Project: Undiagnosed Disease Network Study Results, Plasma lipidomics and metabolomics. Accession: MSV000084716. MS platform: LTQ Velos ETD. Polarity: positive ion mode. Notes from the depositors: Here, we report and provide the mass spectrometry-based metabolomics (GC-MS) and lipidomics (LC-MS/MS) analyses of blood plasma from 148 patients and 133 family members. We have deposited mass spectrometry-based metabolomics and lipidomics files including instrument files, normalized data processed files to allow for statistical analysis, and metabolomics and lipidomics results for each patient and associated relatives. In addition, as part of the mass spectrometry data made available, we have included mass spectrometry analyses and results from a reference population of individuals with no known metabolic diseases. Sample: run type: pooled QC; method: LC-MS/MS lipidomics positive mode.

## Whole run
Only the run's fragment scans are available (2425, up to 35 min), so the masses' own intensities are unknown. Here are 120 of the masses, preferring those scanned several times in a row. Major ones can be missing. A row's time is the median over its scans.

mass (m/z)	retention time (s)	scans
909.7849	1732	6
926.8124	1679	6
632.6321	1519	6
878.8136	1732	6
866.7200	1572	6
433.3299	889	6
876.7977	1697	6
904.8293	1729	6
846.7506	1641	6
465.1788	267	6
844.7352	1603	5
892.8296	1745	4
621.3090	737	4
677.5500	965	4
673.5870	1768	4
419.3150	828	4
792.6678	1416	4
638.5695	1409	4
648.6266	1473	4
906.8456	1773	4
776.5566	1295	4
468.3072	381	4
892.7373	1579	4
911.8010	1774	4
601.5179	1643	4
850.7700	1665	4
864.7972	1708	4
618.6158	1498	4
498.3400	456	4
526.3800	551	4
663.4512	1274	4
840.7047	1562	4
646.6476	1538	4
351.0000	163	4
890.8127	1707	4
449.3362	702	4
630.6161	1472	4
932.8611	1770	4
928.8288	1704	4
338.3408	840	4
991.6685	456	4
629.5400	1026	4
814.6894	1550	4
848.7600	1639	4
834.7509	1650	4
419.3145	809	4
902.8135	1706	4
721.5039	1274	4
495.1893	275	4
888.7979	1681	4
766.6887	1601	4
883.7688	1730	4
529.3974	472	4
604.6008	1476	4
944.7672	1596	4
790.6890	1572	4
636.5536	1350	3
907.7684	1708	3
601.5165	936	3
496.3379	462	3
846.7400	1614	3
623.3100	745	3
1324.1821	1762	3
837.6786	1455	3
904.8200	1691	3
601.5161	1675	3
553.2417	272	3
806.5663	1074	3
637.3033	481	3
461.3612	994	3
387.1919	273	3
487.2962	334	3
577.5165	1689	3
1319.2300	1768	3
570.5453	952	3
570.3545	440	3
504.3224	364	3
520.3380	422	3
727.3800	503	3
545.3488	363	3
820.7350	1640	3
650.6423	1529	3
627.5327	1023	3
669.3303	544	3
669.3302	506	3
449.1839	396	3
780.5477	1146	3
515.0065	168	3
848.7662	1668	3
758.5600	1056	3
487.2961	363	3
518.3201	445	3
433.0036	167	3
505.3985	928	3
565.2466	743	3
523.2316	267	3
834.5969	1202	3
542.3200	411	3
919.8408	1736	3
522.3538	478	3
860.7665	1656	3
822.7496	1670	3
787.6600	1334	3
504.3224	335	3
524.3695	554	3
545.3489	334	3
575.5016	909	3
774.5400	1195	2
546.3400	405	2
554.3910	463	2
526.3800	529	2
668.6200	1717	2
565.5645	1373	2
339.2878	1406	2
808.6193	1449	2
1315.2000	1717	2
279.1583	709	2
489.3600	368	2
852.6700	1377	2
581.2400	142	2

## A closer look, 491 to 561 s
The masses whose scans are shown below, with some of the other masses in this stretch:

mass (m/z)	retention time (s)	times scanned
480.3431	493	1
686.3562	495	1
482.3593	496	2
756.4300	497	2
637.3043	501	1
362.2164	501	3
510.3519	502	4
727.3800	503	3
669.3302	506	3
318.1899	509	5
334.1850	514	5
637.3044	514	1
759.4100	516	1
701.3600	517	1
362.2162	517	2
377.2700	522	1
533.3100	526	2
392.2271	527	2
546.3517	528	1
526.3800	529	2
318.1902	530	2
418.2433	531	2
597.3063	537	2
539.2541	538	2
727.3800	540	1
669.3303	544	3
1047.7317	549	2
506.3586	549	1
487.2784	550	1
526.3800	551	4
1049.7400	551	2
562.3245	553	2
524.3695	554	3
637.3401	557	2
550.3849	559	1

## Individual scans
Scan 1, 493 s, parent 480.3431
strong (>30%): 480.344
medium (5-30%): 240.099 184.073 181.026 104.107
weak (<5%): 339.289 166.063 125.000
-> Ion C24H51NO6P+, likely [M+H]+ of C24H50NO6P; structure open. Class: Glycerophospholipids.
Peak assignments: 480.344 C24H51NO6P+ (precursor); 339.289 C21H39O3+; 240.099 C8H19NO5P+; 184.073 C5H15NO4P+; 181.026 C5H10O5P+; 125.000 C2H6O4P+; 104.107 C5H14NO+

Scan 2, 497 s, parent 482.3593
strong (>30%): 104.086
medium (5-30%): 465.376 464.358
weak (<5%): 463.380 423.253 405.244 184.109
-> The ion is C24H53NO6P+. This scan alone may not settle the call. Some main peaks are unassigned, so the spectrum may be mixed.

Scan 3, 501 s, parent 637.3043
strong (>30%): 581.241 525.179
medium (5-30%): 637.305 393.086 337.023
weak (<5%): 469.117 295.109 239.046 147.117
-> Tentative formulas, best first: C29H49O15+, score 0.89. Top candidate: [M+H]+ of C29H48O15. If C29H49O15+: assigned product ions: 581.241 C25H41O15+, 525.179 C21H33O15+, 469.117 C17H25O15+, 393.086 C11H21O15+. Mass differences fit C4H8 to 581.241.

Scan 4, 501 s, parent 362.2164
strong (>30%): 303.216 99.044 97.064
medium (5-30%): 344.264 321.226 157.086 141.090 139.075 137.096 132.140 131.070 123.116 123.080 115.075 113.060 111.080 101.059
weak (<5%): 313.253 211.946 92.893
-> Ion C17H32NO7+, likely [M+NH4]+ of C17H28O7; structure open. This scan alone may not settle the call.
Peak assignments: 303.216 C16H31O5+; 157.086 C8H13O3+; 141.090 C8H13O2+; 139.075 C8H11O2+; 137.096 C9H13O+; 131.070 C6H11O3+; 123.116 C9H15+; 123.080 C8H11O+; 115.075 C6H11O2+; 113.060 C6H9O2+; 111.080 C7H11O+; 101.059 C5H9O2+; 99.044 C5H7O2+; 97.064 C6H9O+

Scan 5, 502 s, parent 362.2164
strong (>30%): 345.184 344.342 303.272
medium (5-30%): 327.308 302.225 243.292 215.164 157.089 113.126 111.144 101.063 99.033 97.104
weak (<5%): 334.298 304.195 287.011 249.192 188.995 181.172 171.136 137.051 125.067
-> The ion is C17H32NO7+. This scan alone may not settle the call.

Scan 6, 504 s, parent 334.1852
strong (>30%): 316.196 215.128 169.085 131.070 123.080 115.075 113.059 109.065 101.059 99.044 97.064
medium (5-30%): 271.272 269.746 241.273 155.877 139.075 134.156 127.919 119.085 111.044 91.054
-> Best ion formula, uncertain: C15H28NO7+. The call may need more than this one scan.
Peak assignments: 215.128 C11H19O4+; 169.085 C9H13O3+; 139.075 C8H11O2+; 131.070 C6H11O3+; 123.080 C8H11O+; 119.085 C9H11+; 115.075 C6H11O2+; 113.059 C6H9O2+; 111.044 C6H7O2+; 109.065 C7H9O+; 101.059 C5H9O2+; 99.044 C5H7O2+; 97.064 C6H9O+; 91.054 C7H7+

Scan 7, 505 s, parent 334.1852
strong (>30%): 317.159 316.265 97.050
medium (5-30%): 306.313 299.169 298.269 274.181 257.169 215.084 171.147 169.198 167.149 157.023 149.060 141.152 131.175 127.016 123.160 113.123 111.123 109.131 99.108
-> Mass differences fit NH3 to 317.159. Small ions: 97.050 C3H5N4+.

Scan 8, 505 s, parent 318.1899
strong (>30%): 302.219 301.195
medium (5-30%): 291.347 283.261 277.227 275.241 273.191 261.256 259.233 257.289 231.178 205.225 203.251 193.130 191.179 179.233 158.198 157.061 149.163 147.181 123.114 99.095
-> Best ion formula, uncertain: C15H28NO6+. This scan alone may not settle the call. Some main peaks are unassigned, so the spectrum may be mixed.

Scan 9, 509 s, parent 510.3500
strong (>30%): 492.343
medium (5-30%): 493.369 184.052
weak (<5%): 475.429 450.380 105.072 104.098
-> Tentative formulas, best first: C27H48N3O6+, score 0.16.

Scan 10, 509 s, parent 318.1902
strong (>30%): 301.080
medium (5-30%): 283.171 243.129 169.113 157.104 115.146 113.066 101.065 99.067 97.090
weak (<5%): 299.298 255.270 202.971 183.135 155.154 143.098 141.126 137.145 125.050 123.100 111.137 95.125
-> The ion is C15H28NO6+. This scan alone may not settle the call. Some main peaks are unassigned, so the spectrum may be mixed.

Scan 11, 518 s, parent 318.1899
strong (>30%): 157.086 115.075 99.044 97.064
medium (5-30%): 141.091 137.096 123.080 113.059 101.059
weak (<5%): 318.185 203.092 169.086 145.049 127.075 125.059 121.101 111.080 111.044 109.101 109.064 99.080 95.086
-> Ion C15H28NO6+, likely [M+NH4]+ of C15H24O6; structure open.
Ranked candidates for C15H24O6 [M+NH4]+: CC=COC1C(C2COC(C)(C)O2)OC2OC(C)(C)OC21: 0.11; other: 0.89
Peak assignments: 169.086 C9H13O3+; 157.086 C8H13O3+; 145.049 C6H9O4+; 141.091 C8H13O2+; 137.096 C9H13O+; 125.059 C7H9O2+; 123.080 C8H11O+; 115.075 C6H11O2+; 113.059 C6H9O2+; 111.044 C6H7O2+; 109.101 C8H13+; 109.064 C7H9O+; 101.059 C5H9O2+; 99.044 C5H7O2+; 97.064 C6H9O+; 95.086 C7H11+

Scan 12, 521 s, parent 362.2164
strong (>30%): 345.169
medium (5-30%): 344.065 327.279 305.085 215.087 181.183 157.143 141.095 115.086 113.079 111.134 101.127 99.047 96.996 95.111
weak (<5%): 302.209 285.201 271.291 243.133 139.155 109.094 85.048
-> The ion is C17H32NO7+. This scan alone may not settle the call.

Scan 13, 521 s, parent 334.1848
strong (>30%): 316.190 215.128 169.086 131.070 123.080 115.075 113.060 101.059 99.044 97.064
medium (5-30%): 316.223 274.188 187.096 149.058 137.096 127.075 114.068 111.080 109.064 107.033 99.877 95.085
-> Best ion formula, uncertain: C15H28NO7+. The call may need more than this one scan.
Peak assignments: 215.128 C11H19O4+; 187.096 C9H15O4+; 169.086 C9H13O3+; 149.058 C9H9O2+; 137.096 C9H13O+; 131.070 C6H11O3+; 127.075 C7H11O2+; 123.080 C8H11O+; 115.075 C6H11O2+; 113.060 C6H9O2+; 111.080 C7H11O+; 109.064 C7H9O+; 107.033 C3H7O4+; 101.059 C5H9O2+; 99.044 C5H7O2+; 97.064 C6H9O+; 95.085 C7H11+

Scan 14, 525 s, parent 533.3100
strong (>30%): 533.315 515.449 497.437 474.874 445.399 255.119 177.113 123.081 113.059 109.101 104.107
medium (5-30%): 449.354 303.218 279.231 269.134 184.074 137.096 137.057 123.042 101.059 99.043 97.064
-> Small ions: 137.096 C9H13O+, 123.081 C8H11O+, 109.101 C8H13+, 104.107 C5H14NO+, 101.059 C5H9O2+.

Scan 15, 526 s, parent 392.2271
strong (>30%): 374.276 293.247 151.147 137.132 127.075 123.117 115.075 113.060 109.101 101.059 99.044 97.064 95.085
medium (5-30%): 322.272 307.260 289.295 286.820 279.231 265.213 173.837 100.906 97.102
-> Best ion formula, uncertain: C18H34NO8+. This scan alone may not settle the call.
Peak assignments: 151.147 C11H19+; 137.132 C10H17+; 127.075 C7H11O2+; 123.117 C9H15+; 115.075 C6H11O2+; 113.060 C6H9O2+; 109.101 C8H13+; 101.059 C5H9O2+; 99.044 C5H7O2+; 97.102 C7H13+; 97.064 C6H9O+; 95.085 C7H11+

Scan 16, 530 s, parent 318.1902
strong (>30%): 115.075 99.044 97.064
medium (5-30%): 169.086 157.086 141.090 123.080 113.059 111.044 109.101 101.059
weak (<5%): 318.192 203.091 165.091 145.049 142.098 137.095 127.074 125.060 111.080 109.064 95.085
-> Ion C15H28NO6+, likely [M+NH4]+ of C15H24O6; structure open.
Ranked candidates for C15H24O6 [M+NH4]+: CC=COC1C(C2COC(C)(C)O2)OC2OC(C)(C)OC21: 0.11; other: 0.89
Peak assignments: 318.192 C15H28NO6+ (precursor); 169.086 C9H13O3+; 157.086 C8H13O3+; 141.090 C8H13O2+; 127.074 C7H11O2+; 123.080 C8H11O+; 115.075 C6H11O2+; 113.059 C6H9O2+; 111.044 C6H7O2+; 109.101 C8H13+; 101.059 C5H9O2+; 99.044 C5H7O2+; 97.064 C6H9O+; 95.085 C7H11+

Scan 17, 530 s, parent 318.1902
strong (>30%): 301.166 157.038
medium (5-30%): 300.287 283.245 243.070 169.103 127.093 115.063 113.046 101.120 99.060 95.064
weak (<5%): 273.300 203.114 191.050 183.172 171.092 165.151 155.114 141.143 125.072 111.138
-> The ion is C15H28NO6+. This scan alone may not settle the call.

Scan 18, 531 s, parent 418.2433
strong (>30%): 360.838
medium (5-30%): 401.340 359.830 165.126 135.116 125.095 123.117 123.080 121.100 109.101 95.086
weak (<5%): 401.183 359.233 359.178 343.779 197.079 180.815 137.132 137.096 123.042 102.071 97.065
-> Best ion formula, uncertain: C20H36NO8+. This scan alone may not settle the call. Some main peaks are unassigned, so the spectrum may be mixed.

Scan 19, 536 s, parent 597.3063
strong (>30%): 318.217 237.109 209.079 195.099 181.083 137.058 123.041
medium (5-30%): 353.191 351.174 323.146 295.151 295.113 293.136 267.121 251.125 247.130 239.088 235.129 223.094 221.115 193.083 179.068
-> Unassigned.

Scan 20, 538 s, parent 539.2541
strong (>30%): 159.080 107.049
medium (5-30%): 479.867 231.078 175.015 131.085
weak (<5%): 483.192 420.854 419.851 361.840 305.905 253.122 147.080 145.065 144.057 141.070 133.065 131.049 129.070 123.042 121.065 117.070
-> Tentative formulas, best first: C31H40O6P+, score 0.23. Small ions: 131.085 C10H11+, 107.049 C7H7O+.

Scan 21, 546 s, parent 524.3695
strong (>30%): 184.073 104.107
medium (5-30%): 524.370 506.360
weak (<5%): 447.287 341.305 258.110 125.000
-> Lipid: LPC 18:0 (C26H54NO7P, [M+H]+).
Peak assignments: 524.370 C26H55NO7P+ (precursor); 506.360 C26H53NO6P+; 184.073 C5H15NO4P+; 104.107 C5H14NO+

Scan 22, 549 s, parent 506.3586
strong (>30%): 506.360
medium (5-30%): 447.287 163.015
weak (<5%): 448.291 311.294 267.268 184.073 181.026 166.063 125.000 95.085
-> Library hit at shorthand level: LPC O-18:2 | C26H52NO6P | [M+H]+. (ether lysophosphatidylcholine).
Peak assignments: 506.360 C26H53NO6P+ (precursor); 447.287 C23H44O6P+; 184.073 C5H15NO4P+; 181.026 C5H10O5P+; 163.015 C5H8O4P+; 125.000 C2H6O4P+

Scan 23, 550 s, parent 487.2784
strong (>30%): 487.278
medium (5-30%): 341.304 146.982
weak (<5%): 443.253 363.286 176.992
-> Ion C23H45NaO7P+, likely [M+Na]+ of C23H45O7P; structure open. Class: Glycerophospholipids.
Ranked candidates for C23H45O7P [M+Na]+: CCCCCCCCCCCCCCCCCC(=O)OCC(O)COP1(=O)OCCO1 (in silico): 0.19; other: 0.81
Peak assignments: 487.278 C23H45NaO7P+ (precursor); 341.304 C21H41O3+; 146.982 C2H5NaO4P+

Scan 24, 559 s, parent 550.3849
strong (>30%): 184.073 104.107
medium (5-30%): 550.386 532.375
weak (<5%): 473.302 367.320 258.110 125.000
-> [M+H]+ of LPC 20:1, C28H56NO7P (rule-based lipid annotation).
Peak assignments: 550.386 C28H57NO7P+ (precursor); 532.375 C28H55NO6P+; 184.073 C5H15NO4P+; 104.107 C5H14NO+

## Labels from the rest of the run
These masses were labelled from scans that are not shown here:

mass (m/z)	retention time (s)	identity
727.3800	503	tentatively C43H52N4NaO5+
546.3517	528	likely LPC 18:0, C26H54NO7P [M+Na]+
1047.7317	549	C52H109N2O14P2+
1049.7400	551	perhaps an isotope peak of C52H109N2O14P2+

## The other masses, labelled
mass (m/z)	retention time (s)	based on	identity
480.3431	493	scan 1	probably C24H50NO6P [M+H]+
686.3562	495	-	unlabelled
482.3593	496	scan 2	probably C24H53NO6P+ (the spectrum may be mixed)
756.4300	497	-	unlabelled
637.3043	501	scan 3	unlabelled
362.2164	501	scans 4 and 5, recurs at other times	probably C17H28O7 [M+NH4]+ (perhaps background, or a peak's tail)
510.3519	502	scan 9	unlabelled
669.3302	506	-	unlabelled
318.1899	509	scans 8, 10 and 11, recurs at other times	probably C15H24O6 [M+NH4]+ (perhaps background, or a peak's tail)
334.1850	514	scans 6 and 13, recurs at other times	tentatively C15H28NO7+ (perhaps background, or a peak's tail)
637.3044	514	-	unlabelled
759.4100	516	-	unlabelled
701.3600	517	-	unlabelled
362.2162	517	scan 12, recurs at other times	probably C17H32NO7+ (perhaps background, or a peak's tail)
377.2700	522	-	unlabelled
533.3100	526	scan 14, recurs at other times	unlabelled (perhaps background, or a peak's tail)
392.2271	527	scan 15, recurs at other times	tentatively C18H34NO8+ (perhaps background, or a peak's tail)
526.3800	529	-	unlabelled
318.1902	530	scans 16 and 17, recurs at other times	probably C15H24O6 [M+NH4]+ (perhaps background, or a peak's tail)
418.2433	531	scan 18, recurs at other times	tentatively C20H36NO8+ (the spectrum may be mixed) (perhaps background, or a peak's tail)
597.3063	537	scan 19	unlabelled
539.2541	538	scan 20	unlabelled
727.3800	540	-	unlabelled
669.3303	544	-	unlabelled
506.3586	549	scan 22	putatively LPC O-18:2, C26H52NO6P [M+H]+
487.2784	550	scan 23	probably C23H45O7P [M+Na]+
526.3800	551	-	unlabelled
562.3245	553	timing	probably [M+K]+ of the molecule that gives 524.3695 (LPC 18:0)
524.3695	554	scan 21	LPC 18:0, C26H54NO7P [M+H]+
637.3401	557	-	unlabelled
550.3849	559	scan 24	LPC 20:1, C28H56NO7P [M+H]+

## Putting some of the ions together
- At 554 s, 2 masses probably come from one molecule, LPC 18:0 (C26H54NO7P): 524.3695 [M+H]+ and 562.3245 [M+K]+.